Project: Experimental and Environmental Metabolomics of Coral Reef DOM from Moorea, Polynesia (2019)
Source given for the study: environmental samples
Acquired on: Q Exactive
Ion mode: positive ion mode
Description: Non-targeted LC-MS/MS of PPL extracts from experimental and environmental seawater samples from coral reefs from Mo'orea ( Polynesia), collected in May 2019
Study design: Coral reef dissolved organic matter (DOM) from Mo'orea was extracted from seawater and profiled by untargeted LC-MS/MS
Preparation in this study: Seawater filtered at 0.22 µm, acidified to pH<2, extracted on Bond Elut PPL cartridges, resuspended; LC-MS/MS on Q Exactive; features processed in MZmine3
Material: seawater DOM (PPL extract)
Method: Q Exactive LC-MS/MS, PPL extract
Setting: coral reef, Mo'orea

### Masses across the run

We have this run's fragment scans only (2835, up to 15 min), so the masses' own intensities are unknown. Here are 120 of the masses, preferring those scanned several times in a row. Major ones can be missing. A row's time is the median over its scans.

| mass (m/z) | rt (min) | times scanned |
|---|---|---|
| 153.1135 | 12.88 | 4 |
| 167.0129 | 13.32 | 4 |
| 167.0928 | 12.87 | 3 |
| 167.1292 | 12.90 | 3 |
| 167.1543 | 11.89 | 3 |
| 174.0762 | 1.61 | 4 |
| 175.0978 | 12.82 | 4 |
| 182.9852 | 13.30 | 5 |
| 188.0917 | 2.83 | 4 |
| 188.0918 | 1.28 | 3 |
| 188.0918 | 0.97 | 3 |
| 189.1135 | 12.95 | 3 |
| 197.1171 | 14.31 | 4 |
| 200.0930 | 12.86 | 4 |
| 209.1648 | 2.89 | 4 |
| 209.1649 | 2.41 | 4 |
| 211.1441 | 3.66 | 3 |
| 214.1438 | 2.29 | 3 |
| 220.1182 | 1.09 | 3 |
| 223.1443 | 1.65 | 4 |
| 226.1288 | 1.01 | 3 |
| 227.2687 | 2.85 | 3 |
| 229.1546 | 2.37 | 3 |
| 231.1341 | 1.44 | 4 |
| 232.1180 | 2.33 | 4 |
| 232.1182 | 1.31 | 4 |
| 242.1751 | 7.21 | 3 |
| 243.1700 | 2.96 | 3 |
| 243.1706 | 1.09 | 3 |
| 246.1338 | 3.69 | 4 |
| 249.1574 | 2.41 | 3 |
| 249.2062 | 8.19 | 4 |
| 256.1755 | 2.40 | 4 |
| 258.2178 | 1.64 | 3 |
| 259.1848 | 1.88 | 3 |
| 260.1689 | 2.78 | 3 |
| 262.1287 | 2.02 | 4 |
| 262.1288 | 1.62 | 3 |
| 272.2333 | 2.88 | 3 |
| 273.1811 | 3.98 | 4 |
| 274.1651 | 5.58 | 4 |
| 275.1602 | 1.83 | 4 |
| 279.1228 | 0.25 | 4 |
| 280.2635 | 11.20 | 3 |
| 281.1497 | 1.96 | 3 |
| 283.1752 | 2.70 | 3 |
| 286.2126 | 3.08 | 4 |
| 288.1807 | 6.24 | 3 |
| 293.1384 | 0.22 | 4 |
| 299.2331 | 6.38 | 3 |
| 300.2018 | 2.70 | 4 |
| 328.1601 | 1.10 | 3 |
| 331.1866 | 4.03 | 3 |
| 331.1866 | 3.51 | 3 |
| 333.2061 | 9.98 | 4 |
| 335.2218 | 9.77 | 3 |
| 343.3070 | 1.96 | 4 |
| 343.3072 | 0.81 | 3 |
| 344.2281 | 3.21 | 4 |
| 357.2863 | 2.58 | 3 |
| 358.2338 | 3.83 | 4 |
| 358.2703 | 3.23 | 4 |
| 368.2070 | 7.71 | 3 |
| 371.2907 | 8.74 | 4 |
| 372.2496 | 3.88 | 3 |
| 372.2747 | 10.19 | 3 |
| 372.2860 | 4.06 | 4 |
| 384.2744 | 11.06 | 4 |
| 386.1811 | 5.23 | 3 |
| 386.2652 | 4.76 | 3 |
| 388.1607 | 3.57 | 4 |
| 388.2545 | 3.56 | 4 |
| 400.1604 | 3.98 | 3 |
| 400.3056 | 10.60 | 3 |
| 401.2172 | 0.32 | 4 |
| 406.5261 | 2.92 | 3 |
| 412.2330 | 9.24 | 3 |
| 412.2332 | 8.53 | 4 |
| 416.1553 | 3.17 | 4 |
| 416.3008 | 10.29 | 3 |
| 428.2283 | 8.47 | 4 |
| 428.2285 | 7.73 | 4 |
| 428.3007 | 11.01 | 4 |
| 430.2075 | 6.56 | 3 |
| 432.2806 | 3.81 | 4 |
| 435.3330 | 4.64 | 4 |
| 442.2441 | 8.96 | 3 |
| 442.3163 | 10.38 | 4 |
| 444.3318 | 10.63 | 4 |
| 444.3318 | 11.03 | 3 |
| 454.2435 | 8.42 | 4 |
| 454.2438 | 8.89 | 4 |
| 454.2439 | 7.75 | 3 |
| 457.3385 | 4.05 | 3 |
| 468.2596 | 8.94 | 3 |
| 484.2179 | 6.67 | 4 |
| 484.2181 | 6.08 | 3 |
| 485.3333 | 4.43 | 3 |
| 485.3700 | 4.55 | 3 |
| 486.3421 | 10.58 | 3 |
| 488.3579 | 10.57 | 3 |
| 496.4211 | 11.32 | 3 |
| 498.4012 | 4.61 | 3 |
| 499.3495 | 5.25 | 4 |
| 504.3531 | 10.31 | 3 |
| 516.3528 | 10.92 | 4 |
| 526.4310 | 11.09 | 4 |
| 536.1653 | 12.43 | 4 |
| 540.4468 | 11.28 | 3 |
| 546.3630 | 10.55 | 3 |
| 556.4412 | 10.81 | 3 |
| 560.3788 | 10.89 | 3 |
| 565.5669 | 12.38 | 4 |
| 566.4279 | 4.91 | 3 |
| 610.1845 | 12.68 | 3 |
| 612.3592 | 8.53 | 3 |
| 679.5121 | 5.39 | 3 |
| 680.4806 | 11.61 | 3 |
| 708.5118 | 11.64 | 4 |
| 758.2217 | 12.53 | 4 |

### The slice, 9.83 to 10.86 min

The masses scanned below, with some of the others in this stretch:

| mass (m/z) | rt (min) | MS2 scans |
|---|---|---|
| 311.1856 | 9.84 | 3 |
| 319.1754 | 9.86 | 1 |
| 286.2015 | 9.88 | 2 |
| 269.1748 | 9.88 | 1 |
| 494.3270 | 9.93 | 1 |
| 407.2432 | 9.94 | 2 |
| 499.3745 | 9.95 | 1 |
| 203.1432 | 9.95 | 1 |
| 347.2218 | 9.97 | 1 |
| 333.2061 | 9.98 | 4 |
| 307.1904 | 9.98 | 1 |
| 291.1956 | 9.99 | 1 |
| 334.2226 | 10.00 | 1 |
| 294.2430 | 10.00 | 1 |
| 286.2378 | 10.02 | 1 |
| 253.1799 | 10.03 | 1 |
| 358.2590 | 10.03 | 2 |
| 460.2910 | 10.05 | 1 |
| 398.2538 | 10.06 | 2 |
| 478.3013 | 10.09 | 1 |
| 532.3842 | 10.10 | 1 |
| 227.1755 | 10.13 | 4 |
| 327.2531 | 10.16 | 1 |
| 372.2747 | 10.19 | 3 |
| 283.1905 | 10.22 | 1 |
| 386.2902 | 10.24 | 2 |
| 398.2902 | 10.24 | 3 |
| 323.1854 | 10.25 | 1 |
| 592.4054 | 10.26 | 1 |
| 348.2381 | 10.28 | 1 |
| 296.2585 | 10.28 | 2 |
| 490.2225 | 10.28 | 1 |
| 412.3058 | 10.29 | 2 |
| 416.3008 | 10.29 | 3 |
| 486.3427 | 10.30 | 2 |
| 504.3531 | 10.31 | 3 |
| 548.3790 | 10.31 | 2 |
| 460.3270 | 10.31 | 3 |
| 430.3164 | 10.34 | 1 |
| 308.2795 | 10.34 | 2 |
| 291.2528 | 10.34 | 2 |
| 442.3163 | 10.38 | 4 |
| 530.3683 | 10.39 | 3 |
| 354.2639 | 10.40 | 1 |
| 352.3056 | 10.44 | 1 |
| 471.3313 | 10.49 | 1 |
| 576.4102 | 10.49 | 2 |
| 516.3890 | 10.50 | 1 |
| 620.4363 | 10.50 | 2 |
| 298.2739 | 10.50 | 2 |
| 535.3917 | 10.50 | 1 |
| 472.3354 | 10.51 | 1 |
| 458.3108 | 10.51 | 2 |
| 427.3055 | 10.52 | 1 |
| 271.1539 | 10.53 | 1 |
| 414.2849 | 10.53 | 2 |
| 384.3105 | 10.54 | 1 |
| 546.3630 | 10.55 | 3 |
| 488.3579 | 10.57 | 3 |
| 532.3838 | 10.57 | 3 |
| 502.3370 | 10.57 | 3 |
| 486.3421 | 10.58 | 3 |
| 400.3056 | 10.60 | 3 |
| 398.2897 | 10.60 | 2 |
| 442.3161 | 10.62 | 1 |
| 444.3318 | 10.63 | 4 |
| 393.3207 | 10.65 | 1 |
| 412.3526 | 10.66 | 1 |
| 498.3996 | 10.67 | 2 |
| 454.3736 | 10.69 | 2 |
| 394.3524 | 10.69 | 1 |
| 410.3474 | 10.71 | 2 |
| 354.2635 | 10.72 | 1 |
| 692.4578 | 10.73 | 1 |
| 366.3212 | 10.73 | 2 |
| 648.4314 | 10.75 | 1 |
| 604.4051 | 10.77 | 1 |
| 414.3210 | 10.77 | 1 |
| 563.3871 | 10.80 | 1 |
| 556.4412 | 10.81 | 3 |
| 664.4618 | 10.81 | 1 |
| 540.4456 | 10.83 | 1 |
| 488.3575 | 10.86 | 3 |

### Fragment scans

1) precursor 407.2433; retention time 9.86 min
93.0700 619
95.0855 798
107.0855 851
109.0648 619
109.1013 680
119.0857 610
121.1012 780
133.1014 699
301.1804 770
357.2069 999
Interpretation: C23H35O6+; most likely C23H34O6 as [M+H]+. No structure assigned. Confidence 0.85.
Peak assignments:
m/z 93.0700 C7H9+
m/z 95.0855 C7H11+
m/z 107.0855 C8H11+
m/z 109.0648 C7H9O+
m/z 109.1013 C8H13+
m/z 119.0857 C9H11+
m/z 121.1012 C9H13+
m/z 133.1014 C10H13+
m/z 301.1804 C19H25O3+
m/z 357.2069 C22H29O4+

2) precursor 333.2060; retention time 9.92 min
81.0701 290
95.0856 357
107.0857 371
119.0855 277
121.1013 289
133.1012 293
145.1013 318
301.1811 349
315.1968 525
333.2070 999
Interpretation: Composition C20H29O4+; not identified further. Confidence 1.00.
Peak assignments:
m/z 81.0701 C6H9+
m/z 95.0856 C7H11+
m/z 107.0857 C8H11+
m/z 119.0855 C9H11+
m/z 121.1013 C9H13+
m/z 133.1012 C10H13+
m/z 145.1013 C11H13+
m/z 301.1811 C19H25O3+ (loss of CH4O)
m/z 315.1968 C20H27O3+ (loss of H2O)
m/z 333.2070 precursor

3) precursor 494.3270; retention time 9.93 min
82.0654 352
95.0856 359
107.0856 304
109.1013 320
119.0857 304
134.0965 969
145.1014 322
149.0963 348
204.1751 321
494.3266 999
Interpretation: Tentative formulas, best first: C31H44NO4+, score 0.89. If C31H44NO4+: fragments: 204.1751 C14H22N+, 149.0963 C10H13O+, 145.1014 C11H13+, 134.0965 C9H12N+, 119.0857 C9H11+, 109.1013 C8H13+, 107.0856 C8H11+, 95.0856 C7H11+, 82.0654 C5H8N+.

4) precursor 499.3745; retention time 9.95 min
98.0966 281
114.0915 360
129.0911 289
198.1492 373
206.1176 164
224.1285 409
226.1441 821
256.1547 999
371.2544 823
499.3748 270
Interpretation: C27H51N2O6+; most likely C27H50N2O6 as [M+H]+. No structure assigned. Confidence 0.84.
Peak assignments:
m/z 98.0966 C6H12N+
m/z 114.0915 C6H12NO+
m/z 129.0911 C7H13O2+
m/z 198.1492 C11H20NO2+
m/z 206.1176 C12H16NO2+
m/z 224.1285 C12H18NO3+
m/z 226.1441 C12H20NO3+
m/z 256.1547 C13H22NO4+
m/z 371.2544 C19H35N2O5+
m/z 499.3748 precursor

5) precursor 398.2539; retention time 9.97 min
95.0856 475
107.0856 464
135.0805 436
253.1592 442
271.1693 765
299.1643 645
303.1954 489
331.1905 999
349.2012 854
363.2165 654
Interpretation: C21H36NO6+; most likely C21H32O6 as [M+NH4]+. No structure assigned. Confidence 0.98.
Peak assignments:
m/z 95.0856 C7H11+
m/z 107.0856 C8H11+
m/z 135.0805 C9H11O+
m/z 253.1592 C18H21O+
m/z 271.1693 C18H23O2+
m/z 299.1643 C19H23O3+
m/z 303.1954 C19H27O3+
m/z 331.1905 C20H27O4+
m/z 349.2012 C20H29O5+
m/z 363.2165 C21H31O5+ (loss of H2O + NH3)

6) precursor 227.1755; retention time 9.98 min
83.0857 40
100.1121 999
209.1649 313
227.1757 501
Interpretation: Composition C12H23N2O2+; not identified further. Confidence 1.00.
Peak assignments:
m/z 83.0857 C6H11+
m/z 100.1121 C6H14N+
m/z 209.1649 C12H21N2O+ (loss of H2O)
m/z 227.1757 precursor

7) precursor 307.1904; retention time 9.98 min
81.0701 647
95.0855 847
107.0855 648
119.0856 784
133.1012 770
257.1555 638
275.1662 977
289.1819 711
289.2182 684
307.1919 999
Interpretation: Composition C18H27O4+; not identified further. Confidence 0.99.
Peak assignments:
m/z 81.0701 C6H9+
m/z 95.0855 C7H11+
m/z 107.0855 C8H11+
m/z 119.0856 C9H11+
m/z 133.1012 C10H13+
m/z 307.1919 precursor

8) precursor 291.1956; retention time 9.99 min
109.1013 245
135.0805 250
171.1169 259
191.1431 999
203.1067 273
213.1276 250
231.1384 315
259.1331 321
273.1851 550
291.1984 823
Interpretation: Neutral losses: H2O to 273.1851. Fragments with one fitting formula: 171.1169 C13H15+, 135.0805 C9H11O+, 109.1013 C8H13+.

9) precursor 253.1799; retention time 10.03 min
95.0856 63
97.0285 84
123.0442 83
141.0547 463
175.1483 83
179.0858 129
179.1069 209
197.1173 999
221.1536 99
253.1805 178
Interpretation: Composition C15H25O3+; not identified further. Confidence 1.00.
Peak assignments:
m/z 95.0856 C7H11+
m/z 97.0285 C5H5O2+
m/z 123.0442 C7H7O2+
m/z 141.0547 C7H9O3+
m/z 175.1483 C13H19+ (loss of C2H6O3)
m/z 179.1069 C11H15O2+ (loss of C4H10O)
m/z 197.1173 C11H17O3+ (loss of C4H8)
m/z 221.1536 C14H21O2+ (loss of CH4O)
m/z 253.1805 precursor

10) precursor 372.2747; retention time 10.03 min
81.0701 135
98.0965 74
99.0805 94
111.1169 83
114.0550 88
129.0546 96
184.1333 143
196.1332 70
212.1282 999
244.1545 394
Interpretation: Ion formula probably C20H38NO5+. Confidence 0.82.
Peak assignments:
m/z 81.0701 C6H9+
m/z 98.0965 C6H12N+
m/z 99.0805 C6H11O+
m/z 111.1169 C8H15+
m/z 114.0550 C5H8NO2+
m/z 129.0546 C6H9O3+
m/z 184.1333 C10H18NO2+
m/z 196.1332 C11H18NO2+
m/z 212.1282 C11H18NO3+
m/z 244.1545 C12H22NO4+

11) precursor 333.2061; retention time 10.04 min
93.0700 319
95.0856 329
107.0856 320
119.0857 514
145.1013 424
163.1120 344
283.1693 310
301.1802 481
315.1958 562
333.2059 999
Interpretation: Composition C20H29O4+; not identified further. Confidence 1.00.
Peak assignments:
m/z 93.0700 C7H9+
m/z 95.0856 C7H11+
m/z 107.0856 C8H11+
m/z 119.0857 C9H11+
m/z 145.1013 C11H13+
m/z 163.1120 C11H15O+
m/z 283.1693 C19H23O2+
m/z 301.1802 C19H25O3+ (loss of CH4O)
m/z 315.1958 C20H27O3+ (loss of H2O)
m/z 333.2059 precursor

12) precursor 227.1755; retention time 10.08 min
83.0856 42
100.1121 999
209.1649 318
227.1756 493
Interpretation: Composition C12H23N2O2+; not identified further. Confidence 1.00.
Peak assignments:
m/z 83.0856 C6H11+
m/z 100.1121 C6H14N+
m/z 209.1649 C12H21N2O+ (loss of H2O)
m/z 227.1756 precursor

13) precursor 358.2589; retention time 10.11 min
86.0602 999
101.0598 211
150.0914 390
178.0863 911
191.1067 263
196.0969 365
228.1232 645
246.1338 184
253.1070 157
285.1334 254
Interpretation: Ion formula probably C19H36NO5+. Confidence 0.84.
Peak assignments:
m/z 86.0602 C4H8NO+
m/z 101.0598 C5H9O2+
m/z 150.0914 C9H12NO+
m/z 178.0863 C10H12NO2+
m/z 191.1067 C12H15O2+
m/z 196.0969 C10H14NO3+
m/z 228.1232 C11H18NO4+
m/z 246.1338 C11H20NO5+

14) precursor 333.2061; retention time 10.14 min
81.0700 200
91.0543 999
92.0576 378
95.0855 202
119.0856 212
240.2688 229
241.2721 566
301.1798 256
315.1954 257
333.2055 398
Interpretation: C20H29O4+; most likely C20H28O4 as [M+H]+. No structure assigned. Confidence 0.83.
Peak assignments:
m/z 81.0700 C6H9+
m/z 91.0543 C7H7+
m/z 95.0855 C7H11+
m/z 119.0856 C9H11+
m/z 301.1798 C19H25O3+ (loss of CH4O)
m/z 315.1954 C20H27O3+ (loss of H2O)
m/z 333.2055 precursor

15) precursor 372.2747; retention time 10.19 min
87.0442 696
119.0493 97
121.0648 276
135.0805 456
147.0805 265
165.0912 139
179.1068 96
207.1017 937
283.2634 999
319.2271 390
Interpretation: Ion formula probably C20H38NO5+. Confidence 0.84.
Peak assignments:
m/z 87.0442 C4H7O2+
m/z 119.0493 C8H7O+
m/z 121.0648 C8H9O+
m/z 135.0805 C9H11O+
m/z 147.0805 C10H11O+
m/z 165.0912 C10H13O2+
m/z 179.1068 C11H15O2+
m/z 283.2634 C18H35O2+ (loss of C2H3NO3)
m/z 319.2271 C20H31O3+ (loss of 2 H2O + NH3)

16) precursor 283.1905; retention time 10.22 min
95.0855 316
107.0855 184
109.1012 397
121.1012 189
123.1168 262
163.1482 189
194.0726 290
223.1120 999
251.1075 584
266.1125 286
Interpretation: C16H27O4+; most likely C16H26O4 as [M+H]+. No structure assigned. Confidence 0.86.
Peak assignments:
m/z 95.0855 C7H11+
m/z 107.0855 C8H11+
m/z 109.1012 C8H13+
m/z 121.1012 C9H13+
m/z 123.1168 C9H15+
m/z 163.1482 C12H19+

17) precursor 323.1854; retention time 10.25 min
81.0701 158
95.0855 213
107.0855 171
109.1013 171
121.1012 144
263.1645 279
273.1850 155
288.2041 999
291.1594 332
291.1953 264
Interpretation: Ion formula probably C18H27O5+. Confidence 0.57.
Peak assignments:
m/z 81.0701 C6H9+
m/z 95.0855 C7H11+
m/z 107.0855 C8H11+
m/z 109.1013 C8H13+
m/z 121.1012 C9H13+
m/z 263.1645 C16H23O3+ (loss of C2H4O2)
m/z 291.1594 C17H23O4+ (loss of CH4O)

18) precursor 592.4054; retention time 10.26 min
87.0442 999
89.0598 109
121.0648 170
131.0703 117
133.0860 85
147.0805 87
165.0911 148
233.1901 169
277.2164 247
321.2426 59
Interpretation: C30H58NO10+; most likely C30H54O10 as [M+NH4]+. No structure assigned. Confidence 0.87.
Peak assignments:
m/z 87.0442 C4H7O2+
m/z 89.0598 C4H9O2+
m/z 121.0648 C8H9O+
m/z 131.0703 C6H11O3+
m/z 133.0860 C6H13O3+
m/z 147.0805 C10H11O+
m/z 165.0911 C10H13O2+
m/z 233.1901 C16H25O+
m/z 277.2164 C18H29O2+
m/z 321.2426 C20H33O3+

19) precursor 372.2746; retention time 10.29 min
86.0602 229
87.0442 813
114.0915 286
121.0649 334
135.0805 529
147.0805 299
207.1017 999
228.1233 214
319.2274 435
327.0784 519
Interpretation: Ion formula probably C20H38NO5+. Confidence 0.84.
Peak assignments:
m/z 87.0442 C4H7O2+
m/z 121.0649 C8H9O+
m/z 135.0805 C9H11O+
m/z 147.0805 C10H11O+
m/z 228.1233 C11H18NO4+
m/z 319.2274 C20H31O3+ (loss of 2 H2O + NH3)

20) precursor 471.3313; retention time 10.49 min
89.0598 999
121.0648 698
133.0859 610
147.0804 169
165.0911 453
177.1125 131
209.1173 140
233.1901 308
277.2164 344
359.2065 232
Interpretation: [M+H]+ of C26H46O7, probably CC(C)(C)CC(C)(C)c1ccc(OCCOCCOCCOCCOCCOCCO)cc1. Confidence 0.71. Class: Benzene and substituted derivatives.
Possible structures for C26H46O7 [M+H]+ (probability):
71% CC(C)(C)CC(C)(C)c1ccc(OCCOCCOCCOCCOCCOCCO)cc1
29% something else
Peak assignments:
m/z 121.0648 C8H9O+
m/z 147.0804 C10H11O+
m/z 165.0911 C10H13O2+
m/z 209.1173 C12H17O3+
m/z 233.1901 C16H25O+
m/z 277.2164 C18H29O2+
m/z 359.2065 C18H31O7+

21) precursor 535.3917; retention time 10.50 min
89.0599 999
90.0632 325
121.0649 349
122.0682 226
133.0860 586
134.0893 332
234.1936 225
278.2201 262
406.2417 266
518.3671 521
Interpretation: Fragments with one fitting formula: 133.0860 C6H13O3+, 121.0649 C8H9O+, 89.0599 C4H9O2+.

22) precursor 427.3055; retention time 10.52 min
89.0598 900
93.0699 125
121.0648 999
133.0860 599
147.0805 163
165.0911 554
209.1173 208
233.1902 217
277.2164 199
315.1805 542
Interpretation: Composition C24H43O6+; not identified further. Confidence 1.00.
Peak assignments:
m/z 93.0699 C7H9+
m/z 121.0648 C8H9O+
m/z 147.0805 C10H11O+
m/z 165.0911 C10H13O2+
m/z 209.1173 C12H17O3+
m/z 233.1902 C16H25O+
m/z 277.2164 C18H29O2+
m/z 315.1805 C16H27O6+

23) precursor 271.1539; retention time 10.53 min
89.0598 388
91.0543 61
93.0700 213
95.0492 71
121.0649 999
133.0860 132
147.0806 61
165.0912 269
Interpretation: Composition C14H23O5+; not identified further. Confidence 1.00. Class: Phenol ethers. Possibly formed in the source.
Peak assignments:
m/z 89.0598 C4H9O2+
m/z 91.0543 C7H7+
m/z 93.0700 C7H9+
m/z 95.0492 C6H7O+
m/z 121.0649 C8H9O+
m/z 133.0860 C6H13O3+
m/z 147.0806 C10H11O+
m/z 165.0912 C10H13O2+

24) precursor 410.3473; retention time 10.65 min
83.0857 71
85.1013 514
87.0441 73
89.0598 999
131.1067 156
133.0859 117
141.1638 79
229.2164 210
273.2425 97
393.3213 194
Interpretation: [M+NH4]+ of C21H44O6; a weak lead is 2-[2-[2-[2-(2-undecoxyethoxy)ethoxy]ethoxy]ethoxy]ethanol, CCCCCCCCCCCOCCOCCOCCOCCOCCO or something close to it. Confidence 0.51. Class: Organooxygen compounds.
Peak assignments:
m/z 83.0857 C6H11+
m/z 85.1013 C6H13+
m/z 87.0441 C4H7O2+
m/z 131.1067 C7H15O2+
m/z 141.1638 C10H21+
m/z 393.3213 C21H45O6+ (loss of NH3)

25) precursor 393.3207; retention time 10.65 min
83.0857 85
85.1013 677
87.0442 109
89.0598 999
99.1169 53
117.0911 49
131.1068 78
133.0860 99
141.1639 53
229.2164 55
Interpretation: Appears at about the same time as scan 24, and together they fit one molecule, C21H44O6, as [M+NH4]+ there and [M+H]+ here. The ion is then C21H45O6+.
Peak assignments:
m/z 83.0857 C6H11+
m/z 85.1013 C6H13+
m/z 87.0442 C4H7O2+
m/z 99.1169 C7H15+
m/z 117.0911 C6H13O2+
m/z 131.1068 C7H15O2+
m/z 141.1639 C10H21+
m/z 229.2164 C14H29O2+

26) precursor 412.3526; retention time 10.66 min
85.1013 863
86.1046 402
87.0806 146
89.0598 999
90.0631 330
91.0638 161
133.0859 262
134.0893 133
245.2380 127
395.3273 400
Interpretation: Neutral losses: NH3 to 395.3273. Fragments with one fitting formula: 133.0859 C6H13O3+, 89.0598 C4H9O2+, 87.0806 C5H11O+, 85.1013 C6H13+.

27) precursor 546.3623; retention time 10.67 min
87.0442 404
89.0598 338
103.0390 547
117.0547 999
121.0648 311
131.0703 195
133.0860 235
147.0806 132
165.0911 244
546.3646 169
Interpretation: C28H52NO9+; most likely C28H48O9 as [M+NH4]+. No structure assigned. Confidence 0.99.
Peak assignments:
m/z 87.0442 C4H7O2+
m/z 89.0598 C4H9O2+
m/z 103.0390 C4H7O3+
m/z 117.0547 C5H9O3+
m/z 121.0648 C8H9O+
m/z 131.0703 C6H11O3+
m/z 133.0860 C6H13O3+
m/z 147.0806 C10H11O+
m/z 165.0911 C10H13O2+
m/z 546.3646 precursor

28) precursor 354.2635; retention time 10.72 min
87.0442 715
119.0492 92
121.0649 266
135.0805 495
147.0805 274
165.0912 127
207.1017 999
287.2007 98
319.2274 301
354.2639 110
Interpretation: C20H36NO4+; most likely C20H32O4 as [M+NH4]+. No structure assigned. Confidence 0.78.
Peak assignments:
m/z 87.0442 C4H7O2+
m/z 119.0492 C8H7O+
m/z 121.0649 C8H9O+
m/z 135.0805 C9H11O+
m/z 147.0805 C10H11O+
m/z 165.0912 C10H13O2+
m/z 287.2007 C19H27O2+
m/z 319.2274 C20H31O3+ (loss of H2O + NH3)
m/z 354.2639 precursor

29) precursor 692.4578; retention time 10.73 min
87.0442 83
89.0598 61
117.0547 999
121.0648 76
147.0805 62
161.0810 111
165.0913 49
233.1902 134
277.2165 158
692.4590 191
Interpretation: C35H66NO12+; most likely C35H62O12 as [M+NH4]+. No structure assigned. Confidence 0.99. Class: Benzene and substituted derivatives.
Possible structures for C35H62O12 [M+NH4]+ (probability):
20% COC(=O)COCCOCCOCCOCCOCCOCCOCCOCCOCCOc1ccc(C(C)(C)CC(C)(C)C)cc1 (in silico)
6% CCCCCCCCc1ccc(OCCOCCOCCOCCOCCOCCOCCOCCOCCOCC(=O)OC)cc1
74% something else
Peak assignments:
m/z 87.0442 C4H7O2+
m/z 89.0598 C4H9O2+
m/z 117.0547 C5H9O3+
m/z 121.0648 C8H9O+
m/z 147.0805 C10H11O+
m/z 161.0810 C7H13O4+
m/z 165.0913 C10H13O2+
m/z 233.1902 C16H25O+
m/z 277.2165 C18H29O2+
m/z 692.4590 precursor

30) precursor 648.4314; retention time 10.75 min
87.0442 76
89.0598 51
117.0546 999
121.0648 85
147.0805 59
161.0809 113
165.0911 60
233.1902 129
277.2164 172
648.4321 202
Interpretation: C33H62NO11+; most likely C33H58O11 as [M+NH4]+. No structure assigned. Confidence 0.99.
Possible structures for C33H58O11 [M+NH4]+ (probability):
19% COC(=O)COCCOCCOCCOCCOCCOCCOCCOCCOc1ccc(C(C)(C)CC(C)(C)C)cc1 (in silico)
4% CCCCCCCCc1ccc(OCCOCCOCCOCCOCCOCCOCCOCCOCC(=O)OC)cc1
77% something else
Peak assignments:
m/z 87.0442 C4H7O2+
m/z 89.0598 C4H9O2+
m/z 117.0546 C5H9O3+
m/z 121.0648 C8H9O+
m/z 147.0805 C10H11O+
m/z 161.0809 C7H13O4+
m/z 165.0911 C10H13O2+
m/z 233.1902 C16H25O+
m/z 277.2164 C18H29O2+
m/z 648.4321 precursor

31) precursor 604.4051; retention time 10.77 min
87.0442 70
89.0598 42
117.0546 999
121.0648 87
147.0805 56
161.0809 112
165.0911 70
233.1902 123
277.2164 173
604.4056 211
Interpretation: C31H58NO10+; most likely C31H54O10 as [M+NH4]+. No structure assigned. Confidence 0.99.
Possible structures for C31H54O10 [M+NH4]+ (probability):
17% COC(=O)COCCOCCOCCOCCOCCOCCOCCOc1ccc(C(C)(C)CC(C)(C)C)cc1 (in silico)
10% CCCCCCCCc1ccc(OCCOCCOCCOCCOCCOCCOCCOCC(=O)OC)cc1
73% something else
Peak assignments:
m/z 87.0442 C4H7O2+
m/z 89.0598 C4H9O2+
m/z 117.0546 C5H9O3+
m/z 121.0648 C8H9O+
m/z 147.0805 C10H11O+
m/z 161.0809 C7H13O4+
m/z 165.0911 C10H13O2+
m/z 233.1902 C16H25O+
m/z 277.2164 C18H29O2+
m/z 604.4056 precursor

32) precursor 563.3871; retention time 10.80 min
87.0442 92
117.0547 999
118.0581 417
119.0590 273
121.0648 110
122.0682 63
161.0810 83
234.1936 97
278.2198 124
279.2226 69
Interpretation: Fragments with one fitting formula: 161.0810 C7H13O4+, 121.0648 C8H9O+, 117.0547 C5H9O3+, 87.0442 C4H7O2+.

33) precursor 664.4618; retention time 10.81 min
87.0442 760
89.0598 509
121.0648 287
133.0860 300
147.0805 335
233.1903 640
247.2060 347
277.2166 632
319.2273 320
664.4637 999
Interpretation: Fragments with one fitting formula: 133.0860 C6H13O3+, 121.0648 C8H9O+, 89.0598 C4H9O2+, 87.0442 C4H7O2+. Tentative formulas, best first: C34H66NO11+, score 0.37.

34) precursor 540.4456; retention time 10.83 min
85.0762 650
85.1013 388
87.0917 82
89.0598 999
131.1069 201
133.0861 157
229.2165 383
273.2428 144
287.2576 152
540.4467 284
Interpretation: C28H62NO8+; most likely C28H58O8 as [M+NH4]+. No structure assigned. Confidence 0.93.
Peak assignments:
m/z 85.1013 C6H13+
m/z 131.1069 C7H15O2+
m/z 229.2165 C14H29O2+
m/z 273.2428 C16H33O3+
m/z 287.2576 C17H35O3+
m/z 540.4467 precursor

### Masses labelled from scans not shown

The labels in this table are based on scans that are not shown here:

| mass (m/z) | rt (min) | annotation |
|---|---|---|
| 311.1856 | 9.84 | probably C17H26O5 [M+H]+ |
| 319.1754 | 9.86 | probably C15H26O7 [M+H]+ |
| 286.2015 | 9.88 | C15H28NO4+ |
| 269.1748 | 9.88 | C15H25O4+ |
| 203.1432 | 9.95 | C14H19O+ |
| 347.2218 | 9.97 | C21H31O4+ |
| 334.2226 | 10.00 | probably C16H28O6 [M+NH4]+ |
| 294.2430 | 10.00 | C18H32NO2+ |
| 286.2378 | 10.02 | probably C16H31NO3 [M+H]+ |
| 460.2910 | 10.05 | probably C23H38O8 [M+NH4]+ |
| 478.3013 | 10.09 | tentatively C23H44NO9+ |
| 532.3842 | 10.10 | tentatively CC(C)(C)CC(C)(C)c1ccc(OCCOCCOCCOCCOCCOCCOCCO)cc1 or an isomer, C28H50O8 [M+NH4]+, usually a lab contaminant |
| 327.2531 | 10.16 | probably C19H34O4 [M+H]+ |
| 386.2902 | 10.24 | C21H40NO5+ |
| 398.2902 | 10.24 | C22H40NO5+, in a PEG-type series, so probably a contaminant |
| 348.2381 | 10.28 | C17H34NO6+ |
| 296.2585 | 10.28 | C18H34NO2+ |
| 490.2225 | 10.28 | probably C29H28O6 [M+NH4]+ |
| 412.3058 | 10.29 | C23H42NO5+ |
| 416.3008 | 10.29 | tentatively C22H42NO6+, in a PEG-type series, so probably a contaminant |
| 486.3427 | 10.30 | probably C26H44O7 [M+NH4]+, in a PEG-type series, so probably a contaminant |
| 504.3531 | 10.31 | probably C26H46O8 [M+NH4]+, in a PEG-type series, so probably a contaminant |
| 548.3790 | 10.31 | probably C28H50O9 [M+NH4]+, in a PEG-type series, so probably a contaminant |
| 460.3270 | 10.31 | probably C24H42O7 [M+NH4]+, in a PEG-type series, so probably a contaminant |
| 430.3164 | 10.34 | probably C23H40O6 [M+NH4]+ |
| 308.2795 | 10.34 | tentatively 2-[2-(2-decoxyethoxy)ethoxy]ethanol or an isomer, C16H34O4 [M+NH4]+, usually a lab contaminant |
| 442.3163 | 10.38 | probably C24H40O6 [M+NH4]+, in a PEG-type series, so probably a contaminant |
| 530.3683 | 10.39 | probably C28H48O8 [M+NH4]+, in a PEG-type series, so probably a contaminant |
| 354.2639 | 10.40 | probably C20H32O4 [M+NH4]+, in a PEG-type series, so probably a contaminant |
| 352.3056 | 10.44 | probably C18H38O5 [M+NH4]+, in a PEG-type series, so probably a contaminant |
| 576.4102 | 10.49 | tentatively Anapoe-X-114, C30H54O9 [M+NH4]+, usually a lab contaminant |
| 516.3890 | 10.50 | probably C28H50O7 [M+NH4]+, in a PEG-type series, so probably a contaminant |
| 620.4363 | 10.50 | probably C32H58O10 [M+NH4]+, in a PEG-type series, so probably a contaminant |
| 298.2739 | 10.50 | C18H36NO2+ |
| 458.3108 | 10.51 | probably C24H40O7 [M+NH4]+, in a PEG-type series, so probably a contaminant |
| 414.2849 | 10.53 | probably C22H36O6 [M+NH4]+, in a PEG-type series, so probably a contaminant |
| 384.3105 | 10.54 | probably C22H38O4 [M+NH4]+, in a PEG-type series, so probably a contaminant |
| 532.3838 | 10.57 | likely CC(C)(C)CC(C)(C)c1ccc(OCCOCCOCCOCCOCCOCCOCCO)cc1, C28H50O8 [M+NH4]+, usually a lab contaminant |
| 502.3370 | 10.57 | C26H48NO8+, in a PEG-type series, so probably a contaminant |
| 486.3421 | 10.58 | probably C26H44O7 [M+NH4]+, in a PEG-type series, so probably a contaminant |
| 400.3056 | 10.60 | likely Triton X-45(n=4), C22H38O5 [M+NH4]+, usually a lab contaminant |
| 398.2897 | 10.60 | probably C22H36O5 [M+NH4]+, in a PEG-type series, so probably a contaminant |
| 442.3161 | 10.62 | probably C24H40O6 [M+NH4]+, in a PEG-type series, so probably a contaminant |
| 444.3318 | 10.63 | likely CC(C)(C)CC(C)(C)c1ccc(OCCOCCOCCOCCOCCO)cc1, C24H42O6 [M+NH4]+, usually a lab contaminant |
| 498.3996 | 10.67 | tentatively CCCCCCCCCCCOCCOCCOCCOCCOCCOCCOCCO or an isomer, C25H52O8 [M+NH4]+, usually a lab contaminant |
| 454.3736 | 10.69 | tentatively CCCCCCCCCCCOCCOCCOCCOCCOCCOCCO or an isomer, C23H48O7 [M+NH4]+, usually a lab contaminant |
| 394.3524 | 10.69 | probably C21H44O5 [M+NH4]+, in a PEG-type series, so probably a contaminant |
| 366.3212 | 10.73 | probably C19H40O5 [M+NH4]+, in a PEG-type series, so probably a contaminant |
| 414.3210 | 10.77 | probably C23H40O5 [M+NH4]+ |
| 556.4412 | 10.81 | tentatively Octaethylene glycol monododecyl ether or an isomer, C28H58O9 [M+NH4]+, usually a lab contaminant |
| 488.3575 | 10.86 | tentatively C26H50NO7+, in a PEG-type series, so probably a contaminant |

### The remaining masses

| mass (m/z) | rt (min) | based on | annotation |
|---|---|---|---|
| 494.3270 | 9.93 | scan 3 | unknown |
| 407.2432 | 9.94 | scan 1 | probably C23H34O6 [M+H]+ |
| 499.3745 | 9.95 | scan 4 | probably C27H50N2O6 [M+H]+ |
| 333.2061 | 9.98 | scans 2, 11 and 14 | probably C20H28O4 [M+H]+ |
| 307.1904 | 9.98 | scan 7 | C18H27O4+ |
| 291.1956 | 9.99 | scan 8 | unknown |
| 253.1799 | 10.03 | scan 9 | C15H25O3+ |
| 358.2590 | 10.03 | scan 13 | tentatively C19H36NO5+ |
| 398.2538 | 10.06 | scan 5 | probably C21H32O6 [M+NH4]+ |
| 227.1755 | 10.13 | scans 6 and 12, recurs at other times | C12H23N2O2+ (perhaps background, or a peak's tail) |
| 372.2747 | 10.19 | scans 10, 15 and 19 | tentatively C20H38NO5+, in a PEG-type series, so probably a contaminant |
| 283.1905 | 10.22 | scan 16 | probably C16H26O4 [M+H]+ |
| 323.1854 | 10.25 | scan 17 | tentatively C18H27O5+ |
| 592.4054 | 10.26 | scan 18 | probably C30H54O10 [M+NH4]+, in a PEG-type series, so probably a contaminant |
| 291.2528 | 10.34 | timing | probably [M+H]+ of the molecule that gives 308.2795 (tentatively 2-[2-(2-decoxyethoxy)ethoxy]ethanol or an isomer), usually a lab contaminant |
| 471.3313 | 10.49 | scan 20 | likely CC(C)(C)CC(C)(C)c1ccc(OCCOCCOCCOCCOCCOCCO)cc1, C26H46O7 [M+H]+, usually a lab contaminant |
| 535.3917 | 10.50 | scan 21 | unknown |
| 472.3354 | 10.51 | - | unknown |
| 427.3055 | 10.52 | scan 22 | C24H43O6+ |
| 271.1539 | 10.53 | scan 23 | C14H23O5+ |
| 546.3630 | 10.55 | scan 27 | probably C28H48O9 [M+NH4]+, in a PEG-type series, so probably a contaminant |
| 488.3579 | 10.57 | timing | probably [M+NH4]+ of the molecule that gives 471.3313 (C26H46O7), usually a lab contaminant |
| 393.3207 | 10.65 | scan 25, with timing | probably [M+H]+ of the molecule that gives 410.3474 (C21H44O6), usually a lab contaminant |
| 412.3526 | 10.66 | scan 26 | unknown |
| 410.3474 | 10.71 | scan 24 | tentatively 2-[2-[2-[2-(2-undecoxyethoxy)ethoxy]ethoxy]ethoxy]ethanol or an isomer, C21H44O6 [M+NH4]+, usually a lab contaminant |
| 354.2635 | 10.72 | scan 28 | probably C20H32O4 [M+NH4]+, in a PEG-type series, so probably a contaminant |
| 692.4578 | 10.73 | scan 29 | probably C35H62O12 [M+NH4]+, in a PEG-type series, so probably a contaminant |
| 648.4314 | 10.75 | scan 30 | probably C33H58O11 [M+NH4]+, in a PEG-type series, so probably a contaminant |
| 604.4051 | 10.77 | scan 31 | probably C31H54O10 [M+NH4]+, in a PEG-type series, so probably a contaminant |
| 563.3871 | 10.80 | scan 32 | unknown |
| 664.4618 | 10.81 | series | probably a PEG-type polymer or detergent, one of a series 44.026 Da apart in neutral mass |
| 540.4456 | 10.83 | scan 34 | probably C28H58O8 [M+NH4]+, in a PEG-type series, so probably a contaminant |

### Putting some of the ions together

- At 10.34 min, 2 masses probably come from one molecule, tentatively 2-[2-(2-decoxyethoxy)ethoxy]ethanol or an isomer (C16H34O4), usually a lab contaminant: 308.2795 [M+NH4]+ and 291.2528 [M+H]+.
- At 10.49 min, 2 masses probably come from one molecule, likely CC(C)(C)CC(C)(C)c1ccc(OCCOCCOCCOCCOCCOCCO)cc1 (C26H46O7), usually a lab contaminant: 471.3313 [M+H]+ and 488.3579 [M+NH4]+.
- At 10.71 min, 2 masses probably come from one molecule, tentatively 2-[2-[2-[2-(2-undecoxyethoxy)ethoxy]ethoxy]ethoxy]ethanol or an isomer (C21H44O6), usually a lab contaminant: 410.3474 [M+NH4]+ and 393.3207 [M+H]+.